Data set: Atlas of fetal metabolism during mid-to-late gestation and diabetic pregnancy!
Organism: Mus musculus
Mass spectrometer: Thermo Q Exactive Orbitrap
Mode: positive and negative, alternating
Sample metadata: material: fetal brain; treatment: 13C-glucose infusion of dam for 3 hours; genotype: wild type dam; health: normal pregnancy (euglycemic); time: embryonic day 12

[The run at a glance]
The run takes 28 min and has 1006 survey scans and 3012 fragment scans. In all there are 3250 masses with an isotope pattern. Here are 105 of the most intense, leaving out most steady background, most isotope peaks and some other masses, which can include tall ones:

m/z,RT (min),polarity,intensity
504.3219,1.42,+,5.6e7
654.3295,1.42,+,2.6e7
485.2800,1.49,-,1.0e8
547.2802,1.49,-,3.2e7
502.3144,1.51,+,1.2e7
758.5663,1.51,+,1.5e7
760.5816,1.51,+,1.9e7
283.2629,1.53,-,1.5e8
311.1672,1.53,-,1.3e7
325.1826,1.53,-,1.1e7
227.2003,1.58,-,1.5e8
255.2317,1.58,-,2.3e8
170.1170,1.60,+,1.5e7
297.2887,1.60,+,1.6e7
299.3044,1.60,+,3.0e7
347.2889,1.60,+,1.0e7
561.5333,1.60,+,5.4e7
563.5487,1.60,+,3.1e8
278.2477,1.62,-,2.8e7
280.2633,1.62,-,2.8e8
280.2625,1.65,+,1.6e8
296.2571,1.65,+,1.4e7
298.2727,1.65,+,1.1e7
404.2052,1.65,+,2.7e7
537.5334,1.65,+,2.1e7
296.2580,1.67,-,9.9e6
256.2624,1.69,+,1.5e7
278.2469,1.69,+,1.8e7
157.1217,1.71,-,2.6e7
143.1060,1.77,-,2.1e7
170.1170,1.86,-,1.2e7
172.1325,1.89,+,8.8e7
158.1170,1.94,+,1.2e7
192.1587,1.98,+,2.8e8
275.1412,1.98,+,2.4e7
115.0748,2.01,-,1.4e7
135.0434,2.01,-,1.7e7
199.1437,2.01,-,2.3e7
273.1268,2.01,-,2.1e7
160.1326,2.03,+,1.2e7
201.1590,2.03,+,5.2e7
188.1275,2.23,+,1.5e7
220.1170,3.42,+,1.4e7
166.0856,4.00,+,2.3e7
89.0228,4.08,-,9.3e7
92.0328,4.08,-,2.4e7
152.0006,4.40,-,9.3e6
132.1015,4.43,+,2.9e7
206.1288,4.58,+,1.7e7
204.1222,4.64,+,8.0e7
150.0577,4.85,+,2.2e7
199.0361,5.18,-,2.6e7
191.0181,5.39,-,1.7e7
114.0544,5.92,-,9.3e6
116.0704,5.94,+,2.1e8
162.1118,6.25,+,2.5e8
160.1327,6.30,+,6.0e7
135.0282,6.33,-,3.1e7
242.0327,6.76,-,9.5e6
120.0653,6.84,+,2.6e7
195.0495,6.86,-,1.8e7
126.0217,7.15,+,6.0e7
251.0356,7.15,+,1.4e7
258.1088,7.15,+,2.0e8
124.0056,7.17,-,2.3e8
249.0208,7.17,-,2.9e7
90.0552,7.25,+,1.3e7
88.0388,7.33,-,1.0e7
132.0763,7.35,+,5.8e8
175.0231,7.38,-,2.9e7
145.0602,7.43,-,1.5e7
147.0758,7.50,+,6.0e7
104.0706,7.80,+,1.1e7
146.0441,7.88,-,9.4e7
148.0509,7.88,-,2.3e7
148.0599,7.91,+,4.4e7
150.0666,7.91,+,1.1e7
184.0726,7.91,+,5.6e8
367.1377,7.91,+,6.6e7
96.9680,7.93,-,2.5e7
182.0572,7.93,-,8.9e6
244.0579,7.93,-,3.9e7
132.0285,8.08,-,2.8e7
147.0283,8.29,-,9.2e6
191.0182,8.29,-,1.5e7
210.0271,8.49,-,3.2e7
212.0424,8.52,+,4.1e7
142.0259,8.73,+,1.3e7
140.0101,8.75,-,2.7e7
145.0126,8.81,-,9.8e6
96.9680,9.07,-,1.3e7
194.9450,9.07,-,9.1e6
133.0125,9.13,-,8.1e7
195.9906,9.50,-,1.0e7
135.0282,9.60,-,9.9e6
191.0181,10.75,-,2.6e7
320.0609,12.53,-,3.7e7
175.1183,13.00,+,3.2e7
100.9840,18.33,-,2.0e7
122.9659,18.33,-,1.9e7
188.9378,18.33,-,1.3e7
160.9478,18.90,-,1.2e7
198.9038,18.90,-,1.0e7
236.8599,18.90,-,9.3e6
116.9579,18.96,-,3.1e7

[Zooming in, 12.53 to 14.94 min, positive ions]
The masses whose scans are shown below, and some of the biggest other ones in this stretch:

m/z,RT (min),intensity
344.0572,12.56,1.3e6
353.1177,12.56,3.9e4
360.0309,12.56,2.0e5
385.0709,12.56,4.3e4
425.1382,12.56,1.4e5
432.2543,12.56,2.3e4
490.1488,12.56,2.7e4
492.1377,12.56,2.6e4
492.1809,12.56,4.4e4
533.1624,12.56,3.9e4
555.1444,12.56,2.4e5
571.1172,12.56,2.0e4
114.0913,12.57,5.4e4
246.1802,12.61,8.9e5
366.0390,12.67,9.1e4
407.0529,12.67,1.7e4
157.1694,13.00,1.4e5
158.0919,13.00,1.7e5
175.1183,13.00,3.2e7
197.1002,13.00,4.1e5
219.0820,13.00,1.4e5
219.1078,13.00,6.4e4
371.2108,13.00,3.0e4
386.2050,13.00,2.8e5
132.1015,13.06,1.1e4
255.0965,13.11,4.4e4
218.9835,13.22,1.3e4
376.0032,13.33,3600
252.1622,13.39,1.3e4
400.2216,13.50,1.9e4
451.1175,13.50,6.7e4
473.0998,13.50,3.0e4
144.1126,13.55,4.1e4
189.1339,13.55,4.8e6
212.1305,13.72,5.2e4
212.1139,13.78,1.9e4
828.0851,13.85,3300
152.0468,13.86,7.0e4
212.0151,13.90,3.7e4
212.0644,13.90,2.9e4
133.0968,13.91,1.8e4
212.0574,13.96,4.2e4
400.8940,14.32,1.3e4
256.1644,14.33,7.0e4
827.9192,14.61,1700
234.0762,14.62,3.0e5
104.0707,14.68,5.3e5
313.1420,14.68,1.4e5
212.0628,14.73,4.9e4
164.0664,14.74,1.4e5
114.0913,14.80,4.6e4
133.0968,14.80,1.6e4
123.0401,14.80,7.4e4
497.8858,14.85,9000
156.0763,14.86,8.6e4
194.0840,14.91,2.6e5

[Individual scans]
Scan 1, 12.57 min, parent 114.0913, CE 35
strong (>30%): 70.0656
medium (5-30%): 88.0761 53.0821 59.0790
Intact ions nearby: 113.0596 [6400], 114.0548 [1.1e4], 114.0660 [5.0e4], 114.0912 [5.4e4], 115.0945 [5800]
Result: The ion is C6H12NO+.
Peak formulas, by exact mass: 70.0656 = C4H8N+ (C2H4O lost) | 88.0761 = C4H10NO+ (C2H2 lost)
Candidates for C6H11NO [M+H]+, with the chance of each: 2,4,5-trimethyl-2,5-dihydro-1,3-oxazole, CC1=NC(C)OC1C (26%) | none of these (74%)

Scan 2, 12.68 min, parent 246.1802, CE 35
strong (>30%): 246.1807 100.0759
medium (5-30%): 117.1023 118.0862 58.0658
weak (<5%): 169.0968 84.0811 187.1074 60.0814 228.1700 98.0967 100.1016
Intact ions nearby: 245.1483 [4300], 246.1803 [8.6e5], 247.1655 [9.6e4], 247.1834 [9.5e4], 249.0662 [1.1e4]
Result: Likely formula C11H24N3O3 ([M]+, ion C11H24N3O3+).
Peak formulas, by exact mass: 58.0658 = C3H8N+ | 100.0759 = C5H10NO+ | 117.1023 = C5H13N2O+ | 118.0862 = C5H12NO2+ | 169.0968 = C8H13N2O2+ | 246.1807 = precursor
Candidates for C11H24N3O3 [M]+, with the chance of each: C[N+](C)(C)CC(=O)NCCCCC(N)C(=O)O (22%) | C[N+](C)(C)CC(=O)NC(CCCCN)C(=O)O (in silico) (12%) | none of these (66%)

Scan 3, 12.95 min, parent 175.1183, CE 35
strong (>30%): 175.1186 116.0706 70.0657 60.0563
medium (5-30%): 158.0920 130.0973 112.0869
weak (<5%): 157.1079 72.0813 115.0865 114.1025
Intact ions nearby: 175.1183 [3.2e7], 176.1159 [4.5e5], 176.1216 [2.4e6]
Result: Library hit: Arginine; C6H14N4O2; [M+H]+; N=C(N)NCCCC(N)C(=O)O.
Peak formulas, by exact mass: 70.0657 = C4H8N+ | 72.0813 = C4H10N+ | 112.0869 = C5H10N3+ (CH5NO2 lost) | 114.1025 = C5H12N3+ (CH3NO2 lost) | 115.0865 = C5H11N2O+ (CH4N2O lost) | 116.0706 = C5H10NO2+ from *CCCC(N)C(=O)O | 130.0973 = C5H12N3O+ (CH3NO lost) | 157.1079 = C6H13N4O+ (H2O lost) | 158.0920 = C6H12N3O2+ (NH3 lost) | 175.1186 = precursor

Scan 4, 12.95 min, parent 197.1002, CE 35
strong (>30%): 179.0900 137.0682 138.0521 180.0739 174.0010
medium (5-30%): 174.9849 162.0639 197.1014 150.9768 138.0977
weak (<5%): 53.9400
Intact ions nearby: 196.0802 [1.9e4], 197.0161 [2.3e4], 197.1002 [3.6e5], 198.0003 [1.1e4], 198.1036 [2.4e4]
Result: Elutes with scan 3, and together they fit one molecule, C6H14N4O2, as [M+H]+ there and [M+Na]+ here. Arginine, C6H14N4O2, [M+Na]+, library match (level 2). SMILES N=C(N)NCCCC(N)C(=O)O.
Peak formulas, by exact mass: 137.0682 = C5H10N2NaO+ (CH4N2O lost) | 138.0521 = C5H9NNaO2+ (CH5N3 lost) | 179.0900 = C6H12N4NaO+ (H2O lost) | 180.0739 = C6H11N3NaO2+ (NH3 lost) | 197.1014 = precursor

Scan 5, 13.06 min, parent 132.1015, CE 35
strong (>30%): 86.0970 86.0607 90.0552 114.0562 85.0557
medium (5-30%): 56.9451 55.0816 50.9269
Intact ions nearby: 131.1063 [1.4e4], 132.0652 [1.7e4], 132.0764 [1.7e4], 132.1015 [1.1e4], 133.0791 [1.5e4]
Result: The ion is C6H14NO2+.
Peak formulas, by exact mass: 86.0607 = C4H8NO+ (C2H6O lost) | 86.0970 = C5H12N+ (CH2O2 lost) | 90.0552 = C3H8NO2+ (C3H6 lost)
Candidates for C6H13NO2 [M+H]+, with the chance of each: 2-(propylamino)propanoic acid, CCCNC(C)C(=O)O (11%) | Isoleucine, CCC(C)C(N)C(=O)O (4%) | Leucine, CC(C)CC(N)C(=O)O (3%) | none of these (82%)

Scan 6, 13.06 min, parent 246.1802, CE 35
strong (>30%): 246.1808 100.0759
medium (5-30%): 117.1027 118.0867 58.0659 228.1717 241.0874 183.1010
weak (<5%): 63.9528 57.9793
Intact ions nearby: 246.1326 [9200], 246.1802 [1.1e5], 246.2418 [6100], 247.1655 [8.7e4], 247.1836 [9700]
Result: The ion is C11H24N3O3+. Likely class: Carboxylic acids and derivatives.
Peak formulas, by exact mass: 58.0659 = C3H8N+ | 100.0759 = C5H10NO+ | 117.1027 = C5H13N2O+ | 118.0867 = C5H12NO2+ | 246.1808 = precursor
Candidates for C11H24N3O3 [M]+, with the chance of each: C[N+](C)(C)CC(=O)NCCCCC(N)C(=O)O (22%) | C[N+](C)(C)CC(=O)NC(CCCCN)C(=O)O (in silico) (12%) | none of these (66%)

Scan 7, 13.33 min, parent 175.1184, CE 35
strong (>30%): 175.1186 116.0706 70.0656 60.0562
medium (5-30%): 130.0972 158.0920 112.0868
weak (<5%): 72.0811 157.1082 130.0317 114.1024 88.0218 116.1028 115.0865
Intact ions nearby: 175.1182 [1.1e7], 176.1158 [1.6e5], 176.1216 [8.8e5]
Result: Neutral formula C6H14N4O2 ([M+H]+); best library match Arginine, SMILES N(CCCC(N)C(=O)O)C(=N)N.
Peak formulas, by exact mass: 70.0656 = C4H8N+ | 72.0811 = C4H10N+ | 112.0868 = C5H10N3+ (CH5NO2 lost) | 114.1024 = C5H12N3+ (CH3NO2 lost) | 115.0865 = C5H11N2O+ (CH4N2O lost) | 116.0706 = C5H10NO2+ from *CCCC(N)C(=O)O | 130.0972 = C5H12N3O+ (CH3NO lost) | 157.1082 = C6H13N4O+ (H2O lost) | 158.0920 = C6H12N3O2+ (NH3 lost) | 175.1186 = precursor

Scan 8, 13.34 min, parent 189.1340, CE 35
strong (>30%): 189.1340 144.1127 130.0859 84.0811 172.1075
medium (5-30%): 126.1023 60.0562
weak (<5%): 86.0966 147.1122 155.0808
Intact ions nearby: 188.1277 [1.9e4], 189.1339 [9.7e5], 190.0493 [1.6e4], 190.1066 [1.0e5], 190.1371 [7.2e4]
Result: Neutral formula C7H16N4O2 ([M+H]+); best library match Homoarginine, SMILES NC(N)=NCCCCC(N)C(=O)O. Stereochemistry is not determined. Belongs to Organic acids and derivatives > Carboxylic acids and derivatives.
Peak formulas, by exact mass: 84.0811 = C5H10N+ | 86.0966 = C5H12N+ | 126.1023 = C6H12N3+ (CH5NO2 lost) | 130.0859 = C6H12NO2+ from *CCCCC(N)C(=O)O | 144.1127 = C6H14N3O+ (CH3NO lost) | 147.1122 = C6H15N2O2+ (CH2N2 lost) | 172.1075 = C7H14N3O2+ (NH3 lost) | 189.1340 = precursor

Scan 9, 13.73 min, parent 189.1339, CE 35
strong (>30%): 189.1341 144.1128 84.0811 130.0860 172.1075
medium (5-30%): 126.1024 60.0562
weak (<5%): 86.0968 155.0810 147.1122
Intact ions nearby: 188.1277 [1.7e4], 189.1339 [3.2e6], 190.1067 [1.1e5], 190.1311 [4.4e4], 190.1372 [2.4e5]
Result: Level 2: Homoarginine | C7H16N4O2 | [M+H]+ | NC(N)=NCCCCC(N)C(=O)O.
Peak formulas, by exact mass: 84.0811 = C5H10N+ | 86.0968 = C5H12N+ | 126.1024 = C6H12N3+ (CH5NO2 lost) | 130.0860 = C6H12NO2+ from *CCCCC(N)C(=O)O | 144.1128 = C6H14N3O+ (CH3NO lost) | 147.1122 = C6H15N2O2+ (CH2N2 lost) | 172.1075 = C7H14N3O2+ (NH3 lost) | 189.1341 = precursor

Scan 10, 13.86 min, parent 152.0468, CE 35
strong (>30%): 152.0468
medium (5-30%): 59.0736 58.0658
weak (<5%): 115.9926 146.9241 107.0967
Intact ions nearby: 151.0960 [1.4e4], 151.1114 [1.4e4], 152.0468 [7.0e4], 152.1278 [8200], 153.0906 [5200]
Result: Tentative composition C6H11KNO+. Another ion of the same compound would help confirm this.
Peak formulas, by exact mass: 58.0658 = C3H8N+ (C3H3KO lost) | 152.0468 = precursor

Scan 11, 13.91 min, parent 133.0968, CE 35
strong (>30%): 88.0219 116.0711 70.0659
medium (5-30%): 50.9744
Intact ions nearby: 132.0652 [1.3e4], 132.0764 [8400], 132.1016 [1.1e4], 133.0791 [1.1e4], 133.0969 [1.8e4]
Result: Likely formula C5H12N2O2 ([M+H]+, ion C5H13N2O2+). Much of the strong signal is not assigned to this ion.

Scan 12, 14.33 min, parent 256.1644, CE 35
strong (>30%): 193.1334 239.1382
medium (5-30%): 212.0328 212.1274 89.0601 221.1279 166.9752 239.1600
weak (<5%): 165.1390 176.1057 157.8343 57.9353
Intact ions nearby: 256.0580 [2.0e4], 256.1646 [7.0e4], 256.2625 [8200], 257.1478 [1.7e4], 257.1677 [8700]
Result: Likely formula C12H18N2O3 ([M+NH4]+, ion C12H22N3O3+).
Peak formulas, by exact mass: 193.1334 = C11H17N2O+ (CH5NO2 lost) | 212.1274 = C11H18NO3+ (CH4N2 lost) | 221.1279 = C12H17N2O2+ (H2O + NH3 lost) | 239.1382 = C12H19N2O3+ (NH3 lost)

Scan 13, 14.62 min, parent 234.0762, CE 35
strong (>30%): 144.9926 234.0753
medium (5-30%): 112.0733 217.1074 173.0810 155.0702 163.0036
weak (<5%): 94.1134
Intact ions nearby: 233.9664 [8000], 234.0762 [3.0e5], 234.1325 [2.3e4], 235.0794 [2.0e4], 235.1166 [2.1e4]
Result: Tentatively C[N+](C)(CCO)CCCS(=O)(=O)[O-] (C7H17NO4S, [M+Na]+). Likely class: Organic sulfonic acids and derivatives.
Peak formulas, by exact mass: 112.0733 = C4H11NNaO+ | 144.9926 = C3H6NaO3S+ (C4H11NO lost) | 163.0036 = C3H8NaO4S+ (C4H9N lost) | 234.0753 = precursor
Candidates for C7H17NO4S [M+Na]+, with the chance of each: C[N+](C)(CCO)CCCS(=O)(=O)[O-] (59%) | none of these (41%)

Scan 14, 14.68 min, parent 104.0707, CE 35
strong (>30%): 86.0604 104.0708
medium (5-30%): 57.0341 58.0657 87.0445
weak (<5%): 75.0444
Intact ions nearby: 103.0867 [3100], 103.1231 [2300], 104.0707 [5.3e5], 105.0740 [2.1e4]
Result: Tentatively 3-aminoisobutanoic acid, CC(CN)C(=O)O (C4H9NO2, [M+H]+).
Peak formulas, by exact mass: 57.0341 = C3H5O+ (CH5NO lost) | 58.0657 = C3H8N+ (CH2O2 lost) | 75.0444 = C3H7O2+ (CH3N lost) | 86.0604 = C4H8NO+ (H2O lost) | 87.0445 = C4H7O2+ (NH3 lost) | 104.0708 = precursor
Candidates for C4H9NO2 [M+H]+, with the chance of each: 3-aminoisobutanoic acid, CC(CN)C(=O)O (62%) | none of these (38%)

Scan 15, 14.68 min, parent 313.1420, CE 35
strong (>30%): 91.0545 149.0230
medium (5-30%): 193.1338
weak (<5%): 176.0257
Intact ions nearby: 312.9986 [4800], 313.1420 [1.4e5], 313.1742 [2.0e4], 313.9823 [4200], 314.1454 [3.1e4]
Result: [M+H]+ of C19H20O4; probably Benzyl butyl phthalate, CCCCOC(=O)c1ccccc1C(=O)OCc1ccccc1 or a near isomer.
Peak formulas, by exact mass: 91.0545 = C7H7+ | 149.0230 = C8H5O3+

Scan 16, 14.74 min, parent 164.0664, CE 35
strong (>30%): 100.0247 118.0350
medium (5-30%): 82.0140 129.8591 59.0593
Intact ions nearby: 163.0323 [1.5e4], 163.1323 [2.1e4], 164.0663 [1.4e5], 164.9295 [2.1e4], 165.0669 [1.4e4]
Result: Probably not a sample metabolite as such: magnesium adduct ion, MgC6H10N3O+.

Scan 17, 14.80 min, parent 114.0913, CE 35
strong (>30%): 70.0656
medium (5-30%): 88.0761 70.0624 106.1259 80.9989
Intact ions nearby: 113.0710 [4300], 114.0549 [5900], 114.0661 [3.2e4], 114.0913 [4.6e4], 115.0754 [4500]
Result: The ion is C6H12NO+.
Peak formulas, by exact mass: 70.0656 = C4H8N+ (C2H4O lost) | 88.0761 = C4H10NO+ (C2H2 lost)
Candidates for C6H13NO2 [M+H-H2O]+, with the chance of each: 4-(2-Hydroxyethyl)morpholine, OCCN1CCOCC1 (26%) | none of these (74%)

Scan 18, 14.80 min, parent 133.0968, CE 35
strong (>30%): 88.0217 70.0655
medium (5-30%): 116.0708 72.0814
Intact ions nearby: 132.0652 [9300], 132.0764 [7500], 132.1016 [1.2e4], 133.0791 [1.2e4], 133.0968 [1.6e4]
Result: Likely formula C5H12N2O2 ([M+H]+, ion C5H13N2O2+). Much of the strong signal is not assigned to this ion. The spectrum may be mixed.

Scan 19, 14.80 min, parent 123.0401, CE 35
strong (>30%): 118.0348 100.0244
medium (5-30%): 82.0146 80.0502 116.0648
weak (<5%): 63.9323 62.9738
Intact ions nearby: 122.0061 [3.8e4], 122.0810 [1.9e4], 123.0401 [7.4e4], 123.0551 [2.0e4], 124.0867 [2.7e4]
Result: Probably not a sample metabolite as such: magnesium adduct ion, MgC4H7N2O+.

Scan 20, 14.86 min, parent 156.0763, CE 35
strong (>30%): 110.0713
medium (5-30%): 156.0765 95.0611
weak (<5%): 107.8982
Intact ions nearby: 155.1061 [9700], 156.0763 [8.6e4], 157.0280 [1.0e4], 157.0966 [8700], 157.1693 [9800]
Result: Likely formula C6H9N3O2 ([M+H]+, ion C6H10N3O2+).
Peak formulas, by exact mass: 95.0611 = C5H7N2+ (CH3NO2 lost) | 110.0713 = C5H8N3+ (CH2O2 lost) | 156.0765 = precursor
Candidates for C6H9N3O2 [M+H]+, with the chance of each: histidine, NC(Cc1c[nH]cn1)C(=O)O (34%) | 3-Imidazolyl-alanine, NC(Cc1ncc[nH]1)C(=O)O (7%) | Cc1ncc(N)n1CC(=O)O (in silico) (4%) | none of these (55%)

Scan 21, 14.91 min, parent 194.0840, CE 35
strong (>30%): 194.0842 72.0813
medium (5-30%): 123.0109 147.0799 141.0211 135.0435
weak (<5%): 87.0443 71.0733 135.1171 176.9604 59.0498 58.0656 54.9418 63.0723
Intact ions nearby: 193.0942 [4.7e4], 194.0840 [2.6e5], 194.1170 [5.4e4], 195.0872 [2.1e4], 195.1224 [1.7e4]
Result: Tentative composition C7H16NO3S+.
Peak formulas, by exact mass: 72.0813 = C4H10N+ | 87.0443 = C4H7O2+ | 123.0109 = C3H7O3S+ (C4H9N lost) | 194.0842 = precursor

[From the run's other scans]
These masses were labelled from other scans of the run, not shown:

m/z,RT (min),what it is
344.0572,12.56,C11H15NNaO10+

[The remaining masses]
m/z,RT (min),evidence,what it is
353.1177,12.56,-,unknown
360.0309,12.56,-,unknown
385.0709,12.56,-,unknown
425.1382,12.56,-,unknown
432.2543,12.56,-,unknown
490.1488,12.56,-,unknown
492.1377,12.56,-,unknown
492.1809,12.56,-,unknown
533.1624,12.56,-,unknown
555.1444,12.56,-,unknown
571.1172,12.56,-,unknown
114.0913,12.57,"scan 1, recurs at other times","C6H12NO+ (perhaps background, or a peak's tail)"
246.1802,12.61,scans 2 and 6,probably C11H24N3O3 [M]+
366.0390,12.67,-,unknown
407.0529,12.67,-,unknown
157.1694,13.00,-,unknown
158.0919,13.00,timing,probably [M+H-NH3]+ of the molecule that gives 175.1183 (putatively Arginine)
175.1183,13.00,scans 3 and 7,"putatively Arginine, C6H14N4O2 [M+H]+"
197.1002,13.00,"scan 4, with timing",probably [M+Na]+ of the molecule that gives 175.1183 (putatively Arginine)
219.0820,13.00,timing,probably [M+2Na-H]+ of the molecule that gives 175.1183 (putatively Arginine)
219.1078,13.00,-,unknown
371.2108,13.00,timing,probably [2M+Na]+ of the molecule that gives 175.1183 (putatively Arginine)
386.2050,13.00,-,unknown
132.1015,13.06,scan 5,C6H14NO2+
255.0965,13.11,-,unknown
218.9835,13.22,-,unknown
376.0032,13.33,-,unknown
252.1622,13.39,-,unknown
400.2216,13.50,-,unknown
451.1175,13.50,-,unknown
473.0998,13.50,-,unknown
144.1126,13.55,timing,probably an in-source fragment of the molecule that gives 189.1339 (putatively Homoarginine)
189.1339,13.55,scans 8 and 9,"putatively Homoarginine, C7H16N4O2 [M+H]+"
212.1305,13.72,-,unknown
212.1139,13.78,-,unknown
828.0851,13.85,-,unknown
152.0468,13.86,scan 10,tentatively C6H11KNO+
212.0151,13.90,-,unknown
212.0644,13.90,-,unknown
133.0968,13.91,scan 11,probably C5H12N2O2 [M+H]+ (the spectrum may be mixed)
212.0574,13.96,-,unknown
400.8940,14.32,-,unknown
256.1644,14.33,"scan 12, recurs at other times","probably C12H18N2O3 [M+NH4]+ (perhaps background, or a peak's tail)"
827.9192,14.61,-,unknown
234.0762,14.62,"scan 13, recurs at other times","tentatively C[N+](C)(CCO)CCCS(=O)(=O)[O-], C7H17NO4S [M+Na]+, usually a lab contaminant (perhaps background, or a peak's tail)"
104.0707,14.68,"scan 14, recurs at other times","tentatively 3-aminoisobutanoic acid, C4H9NO2 [M+H]+ (perhaps background, or a peak's tail)"
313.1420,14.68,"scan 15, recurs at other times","likely Benzyl butyl phthalate or an isomer, C19H20O4 [M+H]+, usually a lab contaminant (perhaps background, or a peak's tail)"
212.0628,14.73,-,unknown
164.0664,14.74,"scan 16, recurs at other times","probably a magnesium adduct ion (perhaps background, or a peak's tail)"
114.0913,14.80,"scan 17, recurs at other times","C6H12NO+ (perhaps background, or a peak's tail)"
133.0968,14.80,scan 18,probably C5H12N2O2 [M+H]+ (the spectrum may be mixed)
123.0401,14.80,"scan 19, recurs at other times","probably a magnesium adduct ion (perhaps background, or a peak's tail)"
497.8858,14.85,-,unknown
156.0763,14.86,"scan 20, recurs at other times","probably C6H9N3O2 [M+H]+ (perhaps background, or a peak's tail)"
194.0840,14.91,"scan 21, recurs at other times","tentatively C7H16NO3S+ (perhaps background, or a peak's tail)"

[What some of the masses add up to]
- At 13.00 min, 5 masses probably come from one molecule, putatively Arginine (C6H14N4O2): 175.1183 [M+H]+, 197.1002 [M+Na]+, 219.0820 [M+2Na-H]+, 371.2108 [2M+Na]+ and 158.0919 [M+H-NH3]+.
- At 13.55 min, 2 masses probably come from one molecule, putatively Homoarginine (C7H16N4O2): 189.1339 [M+H]+ and 144.1126 fragment.